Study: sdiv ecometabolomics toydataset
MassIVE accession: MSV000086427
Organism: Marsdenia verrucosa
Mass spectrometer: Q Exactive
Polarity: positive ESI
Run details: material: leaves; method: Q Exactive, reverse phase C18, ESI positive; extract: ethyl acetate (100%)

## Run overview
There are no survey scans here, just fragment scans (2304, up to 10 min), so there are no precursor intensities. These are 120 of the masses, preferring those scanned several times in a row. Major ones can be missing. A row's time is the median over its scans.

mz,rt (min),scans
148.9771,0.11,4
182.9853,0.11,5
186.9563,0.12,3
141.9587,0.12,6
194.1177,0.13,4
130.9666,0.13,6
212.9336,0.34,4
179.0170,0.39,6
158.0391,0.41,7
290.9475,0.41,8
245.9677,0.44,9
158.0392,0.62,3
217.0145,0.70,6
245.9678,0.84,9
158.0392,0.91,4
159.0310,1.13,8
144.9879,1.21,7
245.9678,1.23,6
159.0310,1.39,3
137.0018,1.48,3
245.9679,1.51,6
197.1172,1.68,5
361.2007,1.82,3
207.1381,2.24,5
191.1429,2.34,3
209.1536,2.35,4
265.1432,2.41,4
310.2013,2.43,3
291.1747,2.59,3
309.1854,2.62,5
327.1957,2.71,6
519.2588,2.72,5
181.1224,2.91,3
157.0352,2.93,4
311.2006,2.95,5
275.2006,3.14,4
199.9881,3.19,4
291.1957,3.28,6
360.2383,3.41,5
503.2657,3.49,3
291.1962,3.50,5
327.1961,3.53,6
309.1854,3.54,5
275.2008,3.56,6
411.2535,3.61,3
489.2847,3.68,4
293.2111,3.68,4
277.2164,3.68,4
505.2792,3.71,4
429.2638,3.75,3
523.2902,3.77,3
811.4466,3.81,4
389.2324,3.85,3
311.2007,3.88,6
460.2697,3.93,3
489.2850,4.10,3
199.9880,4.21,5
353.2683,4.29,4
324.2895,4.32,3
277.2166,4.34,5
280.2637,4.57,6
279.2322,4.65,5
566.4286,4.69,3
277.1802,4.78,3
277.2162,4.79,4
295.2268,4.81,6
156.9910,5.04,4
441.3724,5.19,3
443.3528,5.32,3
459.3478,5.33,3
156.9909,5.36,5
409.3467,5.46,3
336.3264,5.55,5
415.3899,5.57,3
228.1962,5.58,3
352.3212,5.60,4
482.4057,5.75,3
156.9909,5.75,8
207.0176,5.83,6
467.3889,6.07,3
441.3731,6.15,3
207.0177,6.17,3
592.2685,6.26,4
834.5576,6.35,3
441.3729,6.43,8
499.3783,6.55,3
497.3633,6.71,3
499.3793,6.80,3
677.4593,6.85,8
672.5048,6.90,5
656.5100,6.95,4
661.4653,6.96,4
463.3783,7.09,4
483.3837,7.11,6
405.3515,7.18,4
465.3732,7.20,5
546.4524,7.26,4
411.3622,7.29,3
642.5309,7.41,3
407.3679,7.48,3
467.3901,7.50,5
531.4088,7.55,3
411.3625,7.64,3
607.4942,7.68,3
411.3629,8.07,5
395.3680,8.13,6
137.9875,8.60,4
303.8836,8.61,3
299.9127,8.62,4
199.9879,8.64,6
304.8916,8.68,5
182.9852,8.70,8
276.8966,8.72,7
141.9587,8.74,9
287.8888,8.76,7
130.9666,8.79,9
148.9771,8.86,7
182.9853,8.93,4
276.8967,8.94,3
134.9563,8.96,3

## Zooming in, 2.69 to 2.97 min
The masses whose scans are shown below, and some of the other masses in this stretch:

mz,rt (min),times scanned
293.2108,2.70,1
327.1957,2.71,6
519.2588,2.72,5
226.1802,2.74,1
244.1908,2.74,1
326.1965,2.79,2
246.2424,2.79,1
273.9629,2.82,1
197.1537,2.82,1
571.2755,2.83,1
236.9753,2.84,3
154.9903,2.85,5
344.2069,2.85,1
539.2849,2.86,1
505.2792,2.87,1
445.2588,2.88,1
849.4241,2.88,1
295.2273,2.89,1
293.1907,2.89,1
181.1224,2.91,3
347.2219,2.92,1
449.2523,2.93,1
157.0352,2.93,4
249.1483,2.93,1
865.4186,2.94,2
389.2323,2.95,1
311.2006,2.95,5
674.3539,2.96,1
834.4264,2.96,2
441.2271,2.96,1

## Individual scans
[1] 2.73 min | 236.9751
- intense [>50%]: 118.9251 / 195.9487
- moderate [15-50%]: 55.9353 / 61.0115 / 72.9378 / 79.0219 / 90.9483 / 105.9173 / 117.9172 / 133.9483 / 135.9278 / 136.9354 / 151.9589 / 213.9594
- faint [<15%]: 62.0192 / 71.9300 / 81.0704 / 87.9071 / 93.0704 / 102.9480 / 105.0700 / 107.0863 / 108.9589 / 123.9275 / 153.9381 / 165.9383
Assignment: Likely inorganic or metal-containing ion. Estimated probability 0.80.

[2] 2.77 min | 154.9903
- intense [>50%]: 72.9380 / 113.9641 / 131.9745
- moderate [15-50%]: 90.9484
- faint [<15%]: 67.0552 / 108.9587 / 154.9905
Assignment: Likely inorganic or metal-containing ion. Estimated probability 0.80.

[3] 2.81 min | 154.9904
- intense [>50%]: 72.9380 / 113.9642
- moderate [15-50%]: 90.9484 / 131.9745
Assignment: Likely inorganic or metal-containing ion. Estimated probability 0.80.

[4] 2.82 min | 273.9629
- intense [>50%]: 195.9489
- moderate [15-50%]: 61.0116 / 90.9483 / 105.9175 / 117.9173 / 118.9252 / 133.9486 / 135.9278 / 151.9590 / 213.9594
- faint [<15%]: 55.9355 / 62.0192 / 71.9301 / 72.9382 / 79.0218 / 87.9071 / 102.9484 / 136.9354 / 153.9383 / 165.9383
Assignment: Likely inorganic or metal-containing ion. Estimated probability 0.80.

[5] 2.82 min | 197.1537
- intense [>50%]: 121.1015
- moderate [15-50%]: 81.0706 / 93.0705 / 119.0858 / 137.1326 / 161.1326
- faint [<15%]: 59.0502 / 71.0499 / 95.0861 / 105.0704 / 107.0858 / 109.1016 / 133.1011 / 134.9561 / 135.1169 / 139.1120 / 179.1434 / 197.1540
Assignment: Composition C12H21O2+; not identified further. Estimated probability 1.00.
Assigned peaks:
- 71.0499: C4H7O+
- 81.0706: C6H9+
- 93.0705: C7H9+
- 95.0861: C7H11+
- 105.0704: C8H9+
- 109.1016: C8H13+ (C4H8O2 lost)
- 119.0858: C9H11+
- 137.1326: C10H17+ (C2H4O2 lost)
- 139.1120: C9H15O+ (C3H6O lost)
- 161.1326: C12H17+ (2 H2O lost)
- 179.1434: C12H19O+ (H2O lost)
- 197.1540: C12H21O2+ (precursor)

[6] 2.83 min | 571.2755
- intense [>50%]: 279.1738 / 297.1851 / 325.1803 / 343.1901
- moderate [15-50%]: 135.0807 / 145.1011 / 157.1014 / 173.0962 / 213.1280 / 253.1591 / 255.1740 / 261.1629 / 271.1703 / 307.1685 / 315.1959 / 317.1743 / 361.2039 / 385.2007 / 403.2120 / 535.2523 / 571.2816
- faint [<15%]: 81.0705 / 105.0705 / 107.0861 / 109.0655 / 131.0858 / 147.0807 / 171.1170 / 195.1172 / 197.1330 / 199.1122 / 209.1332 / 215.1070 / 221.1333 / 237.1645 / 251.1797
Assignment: Best ion formula, uncertain: C28H43O12+. Estimated probability 0.89.
Assigned peaks:
- 81.0705: C6H9+
- 105.0705: C8H9+
- 107.0861: C8H11+
- 109.0655: C7H9O+
- 131.0858: C10H11+
- 135.0807: C9H11O+
- 145.1011: C11H13+
- 147.0807: C10H11O+
- 157.1014: C12H13+
- 171.1170: C13H15+
- 173.0962: C12H13O+
- 195.1172: C15H15+
- 197.1330: C15H17+
- 199.1122: C14H15O+
- 209.1332: C16H17+
- 213.1280: C15H17O+
- 215.1070: C14H15O2+
- 221.1333: C17H17+
- 237.1645: C18H21+
- 251.1797: C19H23+
- 253.1591: C18H21O+
- 271.1703: C18H23O2+
- 297.1851: C20H25O2+
- 315.1959: C20H27O3+
- 343.1901: C21H27O4+
- 361.2039: C21H29O5+
- 403.2120: C23H31O6+
- 571.2816: C28H43O12+ (precursor)

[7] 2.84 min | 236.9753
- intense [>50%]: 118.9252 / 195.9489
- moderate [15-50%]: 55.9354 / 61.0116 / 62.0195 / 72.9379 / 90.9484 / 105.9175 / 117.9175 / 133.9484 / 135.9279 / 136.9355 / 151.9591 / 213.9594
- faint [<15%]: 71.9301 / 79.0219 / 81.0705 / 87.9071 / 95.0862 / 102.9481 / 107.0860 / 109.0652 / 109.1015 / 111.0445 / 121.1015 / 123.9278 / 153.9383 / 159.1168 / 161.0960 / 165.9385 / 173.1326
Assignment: Likely inorganic or metal-containing ion. Estimated probability 0.80.

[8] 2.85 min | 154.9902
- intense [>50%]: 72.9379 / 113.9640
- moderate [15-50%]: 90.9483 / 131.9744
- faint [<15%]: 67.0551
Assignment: Likely inorganic or metal-containing ion. Estimated probability 0.80.

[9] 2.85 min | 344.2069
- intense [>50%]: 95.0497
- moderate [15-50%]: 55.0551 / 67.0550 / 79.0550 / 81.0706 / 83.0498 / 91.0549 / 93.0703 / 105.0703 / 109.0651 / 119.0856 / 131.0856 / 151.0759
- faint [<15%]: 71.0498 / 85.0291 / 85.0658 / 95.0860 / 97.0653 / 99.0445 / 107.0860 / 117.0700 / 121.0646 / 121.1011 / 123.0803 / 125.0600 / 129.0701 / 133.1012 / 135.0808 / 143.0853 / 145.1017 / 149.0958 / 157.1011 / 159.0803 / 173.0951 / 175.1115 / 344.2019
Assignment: Likely formula C17H26O6 ([M+NH4]+, ion C17H30NO6+). Estimated probability 0.92.
Assigned peaks:
- 55.0551: C4H7+
- 67.0550: C5H7+
- 71.0498: C4H7O+
- 79.0550: C6H7+
- 81.0706: C6H9+
- 83.0498: C5H7O+
- 85.0291: C4H5O2+
- 91.0549: C7H7+
- 93.0703: C7H9+
- 95.0497: C6H7O+
- 95.0860: C7H11+
- 97.0653: C6H9O+
- 99.0445: C5H7O2+
- 105.0703: C8H9+
- 107.0860: C8H11+
- 109.0651: C7H9O+
- 117.0700: C9H9+
- 119.0856: C9H11+
- 123.0803: C8H11O+
- 125.0600: C7H9O2+
- 129.0701: C10H9+
- 131.0856: C10H11+
- 135.0808: C9H11O+
- 143.0853: C11H11+
- 145.1017: C11H13+
- 151.0759: C9H11O2+
- 157.1011: C12H13+
- 159.0803: C11H11O+
- 175.1115: C12H15O+

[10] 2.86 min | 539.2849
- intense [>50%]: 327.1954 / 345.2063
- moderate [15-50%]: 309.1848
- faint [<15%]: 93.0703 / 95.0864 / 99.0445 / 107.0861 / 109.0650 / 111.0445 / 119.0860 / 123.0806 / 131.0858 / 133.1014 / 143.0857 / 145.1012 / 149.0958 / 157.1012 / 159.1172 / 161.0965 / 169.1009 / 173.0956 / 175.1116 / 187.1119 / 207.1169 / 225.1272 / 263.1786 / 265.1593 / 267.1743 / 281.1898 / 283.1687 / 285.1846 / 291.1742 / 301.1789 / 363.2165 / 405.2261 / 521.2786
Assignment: Composition C28H43O10+; not identified further. Estimated probability 0.98.
Assigned peaks:
- 93.0703: C7H9+
- 95.0864: C7H11+
- 99.0445: C5H7O2+
- 107.0861: C8H11+
- 111.0445: C6H7O2+
- 119.0860: C9H11+
- 123.0806: C8H11O+
- 131.0858: C10H11+
- 143.0857: C11H11+
- 145.1012: C11H13+
- 157.1012: C12H13+
- 159.1172: C12H15+
- 161.0965: C11H13O+
- 169.1009: C13H13+
- 175.1116: C12H15O+
- 187.1119: C13H15O+
- 225.1272: C16H17O+
- 265.1593: C19H21O+
- 267.1743: C19H23O+
- 281.1898: C20H25O+
- 291.1742: C21H23O+
- 327.1954: C21H27O3+
- 345.2063: C21H29O4+
- 363.2165: C21H31O5+

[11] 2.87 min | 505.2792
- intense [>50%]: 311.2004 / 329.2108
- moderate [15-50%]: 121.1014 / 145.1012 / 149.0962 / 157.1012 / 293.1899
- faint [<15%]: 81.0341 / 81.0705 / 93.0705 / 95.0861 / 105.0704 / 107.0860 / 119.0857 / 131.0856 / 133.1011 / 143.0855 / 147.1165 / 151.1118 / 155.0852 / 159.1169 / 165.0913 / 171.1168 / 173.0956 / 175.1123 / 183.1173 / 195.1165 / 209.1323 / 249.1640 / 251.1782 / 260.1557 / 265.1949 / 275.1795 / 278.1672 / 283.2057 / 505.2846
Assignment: Best ion formula, uncertain: C28H41O8+. Estimated probability 0.89.
Assigned peaks:
- 81.0341: C5H5O+
- 81.0705: C6H9+
- 93.0705: C7H9+
- 95.0861: C7H11+
- 105.0704: C8H9+
- 107.0860: C8H11+
- 119.0857: C9H11+
- 131.0856: C10H11+
- 143.0855: C11H11+
- 145.1012: C11H13+
- 147.1165: C11H15+
- 149.0962: C10H13O+
- 151.1118: C10H15O+
- 155.0852: C12H11+
- 157.1012: C12H13+
- 159.1169: C12H15+
- 165.0913: C10H13O2+
- 171.1168: C13H15+
- 175.1123: C12H15O+
- 183.1173: C14H15+
- 209.1323: C16H17+
- 249.1640: C19H21+
- 265.1949: C20H25+
- 275.1795: C21H23+
- 283.2057: C20H27O+
- 293.1899: C21H25O+
- 311.2004: C21H27O2+
- 329.2108: C21H29O3+
- 505.2846: C28H41O8+ (precursor)

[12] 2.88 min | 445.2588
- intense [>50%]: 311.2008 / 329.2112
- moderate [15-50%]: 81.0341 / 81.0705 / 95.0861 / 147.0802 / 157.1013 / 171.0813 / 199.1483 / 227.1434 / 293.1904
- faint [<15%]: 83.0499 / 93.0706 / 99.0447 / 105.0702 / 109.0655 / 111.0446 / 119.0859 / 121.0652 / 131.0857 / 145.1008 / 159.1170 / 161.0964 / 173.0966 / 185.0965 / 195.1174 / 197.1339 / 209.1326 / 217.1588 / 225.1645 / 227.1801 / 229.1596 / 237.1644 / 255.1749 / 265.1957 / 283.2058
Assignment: Best ion formula, uncertain: C26H37O6+. Estimated probability 0.71.
Assigned peaks:
- 81.0341: C5H5O+
- 81.0705: C6H9+
- 83.0499: C5H7O+
- 93.0706: C7H9+
- 95.0861: C7H11+
- 99.0447: C5H7O2+
- 105.0702: C8H9+
- 109.0655: C7H9O+
- 111.0446: C6H7O2+
- 119.0859: C9H11+
- 121.0652: C8H9O+
- 131.0857: C10H11+
- 145.1008: C11H13+
- 147.0802: C10H11O+
- 157.1013: C12H13+
- 159.1170: C12H15+
- 161.0964: C11H13O+
- 171.0813: C12H11O+
- 173.0966: C12H13O+
- 185.0965: C13H13O+
- 195.1174: C15H15+
- 197.1339: C15H17+
- 199.1483: C15H19+
- 209.1326: C16H17+
- 217.1588: C15H21O+
- 225.1645: C17H21+
- 227.1434: C16H19O+
- 227.1801: C17H23+
- 229.1596: C16H21O+
- 237.1644: C18H21+
- 255.1749: C18H23O+
- 265.1957: C20H25+
- 283.2058: C20H27O+
- 293.1904: C21H25O+
- 311.2008: C21H27O2+
- 329.2112: C21H29O3+

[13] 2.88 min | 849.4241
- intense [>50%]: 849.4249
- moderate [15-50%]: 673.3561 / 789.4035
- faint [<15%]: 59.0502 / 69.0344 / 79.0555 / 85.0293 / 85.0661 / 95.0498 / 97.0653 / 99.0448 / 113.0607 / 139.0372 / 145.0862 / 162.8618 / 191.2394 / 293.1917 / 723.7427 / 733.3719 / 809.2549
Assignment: Likely formula C42H66O16 ([M+Na]+, ion C42H66NaO16+). Estimated probability 0.98. Class: Steroids and steroid derivatives.
Chance of each structure for C42H66O16 [M+Na]+:
- COC1CC(OC2C(O)CC(OC3C(O)CC(OC4CCC5(C)C(=CCC6(O)C5CC(OC(C)=O)C5(C)C(O)(C(C)=O)CCC65O)C4)OC3C)OC2C)OC(C)C1O, p=0.13
- not listed, p=0.87
Assigned peaks:
- 59.0502: C3H7O+
- 69.0344: C4H5O+
- 79.0555: C6H7+
- 85.0293: C4H5O2+
- 85.0661: C5H9O+
- 95.0498: C6H7O+
- 97.0653: C6H9O+
- 99.0448: C5H7O2+
- 113.0607: C6H9O2+
- 139.0372: C5H8NaO3+
- 145.0862: C7H13O3+
- 293.1917: C21H25O+
- 673.3561: C35H54NaO11+
- 789.4035: C40H62NaO14+ (C2H4O2 lost)
- 849.4249: C42H66NaO16+ (precursor)

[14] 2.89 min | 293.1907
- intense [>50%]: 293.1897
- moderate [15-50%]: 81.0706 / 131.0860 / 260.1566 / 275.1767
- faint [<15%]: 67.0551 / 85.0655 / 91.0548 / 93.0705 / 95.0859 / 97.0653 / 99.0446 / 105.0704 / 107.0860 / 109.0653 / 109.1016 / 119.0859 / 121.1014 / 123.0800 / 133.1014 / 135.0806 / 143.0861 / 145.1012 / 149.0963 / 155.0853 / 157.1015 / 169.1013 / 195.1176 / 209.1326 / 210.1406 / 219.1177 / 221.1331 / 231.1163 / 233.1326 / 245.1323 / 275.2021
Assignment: Composition C21H25O+; not identified further. Estimated probability 0.91.
Assigned peaks:
- 67.0551: C5H7+
- 81.0706: C6H9+
- 85.0655: C5H9O+
- 91.0548: C7H7+
- 93.0705: C7H9+
- 95.0859: C7H11+
- 97.0653: C6H9O+
- 105.0704: C8H9+
- 107.0860: C8H11+
- 109.0653: C7H9O+
- 109.1016: C8H13+
- 119.0859: C9H11+
- 123.0800: C8H11O+
- 131.0860: C10H11+
- 135.0806: C9H11O+
- 143.0861: C11H11+
- 145.1012: C11H13+
- 149.0963: C10H13O+
- 155.0853: C12H11+
- 157.1015: C12H13+
- 169.1013: C13H13+
- 195.1176: C15H15+ (C6H10O lost)
- 209.1326: C16H17+ (C5H8O lost)
- 210.1406: C16H18+•
- 219.1177: C17H15+ (C4H10O lost)
- 221.1331: C17H17+ (C4H8O lost)
- 233.1326: C18H17+ (C3H8O lost)
- 245.1323: C19H17+
- 260.1566: C20H20+•
- 293.1897: C21H25O+ (precursor)

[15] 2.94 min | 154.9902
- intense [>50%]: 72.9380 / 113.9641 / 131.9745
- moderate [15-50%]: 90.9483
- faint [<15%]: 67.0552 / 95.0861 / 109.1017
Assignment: Likely inorganic or metal-containing ion. Estimated probability 0.80.

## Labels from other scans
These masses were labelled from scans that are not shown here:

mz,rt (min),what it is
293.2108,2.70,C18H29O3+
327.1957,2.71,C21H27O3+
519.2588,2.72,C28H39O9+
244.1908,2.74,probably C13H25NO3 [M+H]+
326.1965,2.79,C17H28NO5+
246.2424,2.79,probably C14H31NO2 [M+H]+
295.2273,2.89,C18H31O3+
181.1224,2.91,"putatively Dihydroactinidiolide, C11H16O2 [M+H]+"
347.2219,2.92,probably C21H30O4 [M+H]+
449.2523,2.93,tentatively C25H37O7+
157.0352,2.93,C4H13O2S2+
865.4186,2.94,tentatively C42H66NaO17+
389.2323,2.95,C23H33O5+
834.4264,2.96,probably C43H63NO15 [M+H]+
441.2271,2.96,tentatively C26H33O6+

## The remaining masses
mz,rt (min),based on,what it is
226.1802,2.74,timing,probably [M+H-H2O]+ of the molecule that gives 244.1908 (C13H25NO3)
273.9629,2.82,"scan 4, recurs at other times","probably an inorganic or metal-containing ion (perhaps background, or a peak's tail)"
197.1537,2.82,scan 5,C12H21O2+
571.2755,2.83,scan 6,tentatively C28H43O12+
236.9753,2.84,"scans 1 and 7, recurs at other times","probably an inorganic or metal-containing ion (perhaps background, or a peak's tail)"
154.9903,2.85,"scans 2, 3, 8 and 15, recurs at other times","probably an inorganic or metal-containing ion (perhaps background, or a peak's tail)"
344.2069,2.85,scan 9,probably C17H26O6 [M+NH4]+
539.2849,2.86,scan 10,C28H43O10+
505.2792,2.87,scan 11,tentatively C28H41O8+
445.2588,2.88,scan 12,tentatively C26H37O6+
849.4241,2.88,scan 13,probably C42H66O16 [M+Na]+
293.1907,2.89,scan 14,C21H25O+
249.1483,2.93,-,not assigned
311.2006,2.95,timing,probably [M+H-2H2O]+ of the molecule that gives 347.2219 (C21H30O4)
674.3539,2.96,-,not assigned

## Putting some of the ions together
- At 2.74 min, 2 masses probably come from one molecule, C13H25NO3: 244.1908 [M+H]+ and 226.1802 [M+H-H2O]+.
- At 2.92 min, 2 masses probably come from one molecule, C21H30O4: 347.2219 [M+H]+ and 311.2006 [M+H-2H2O]+.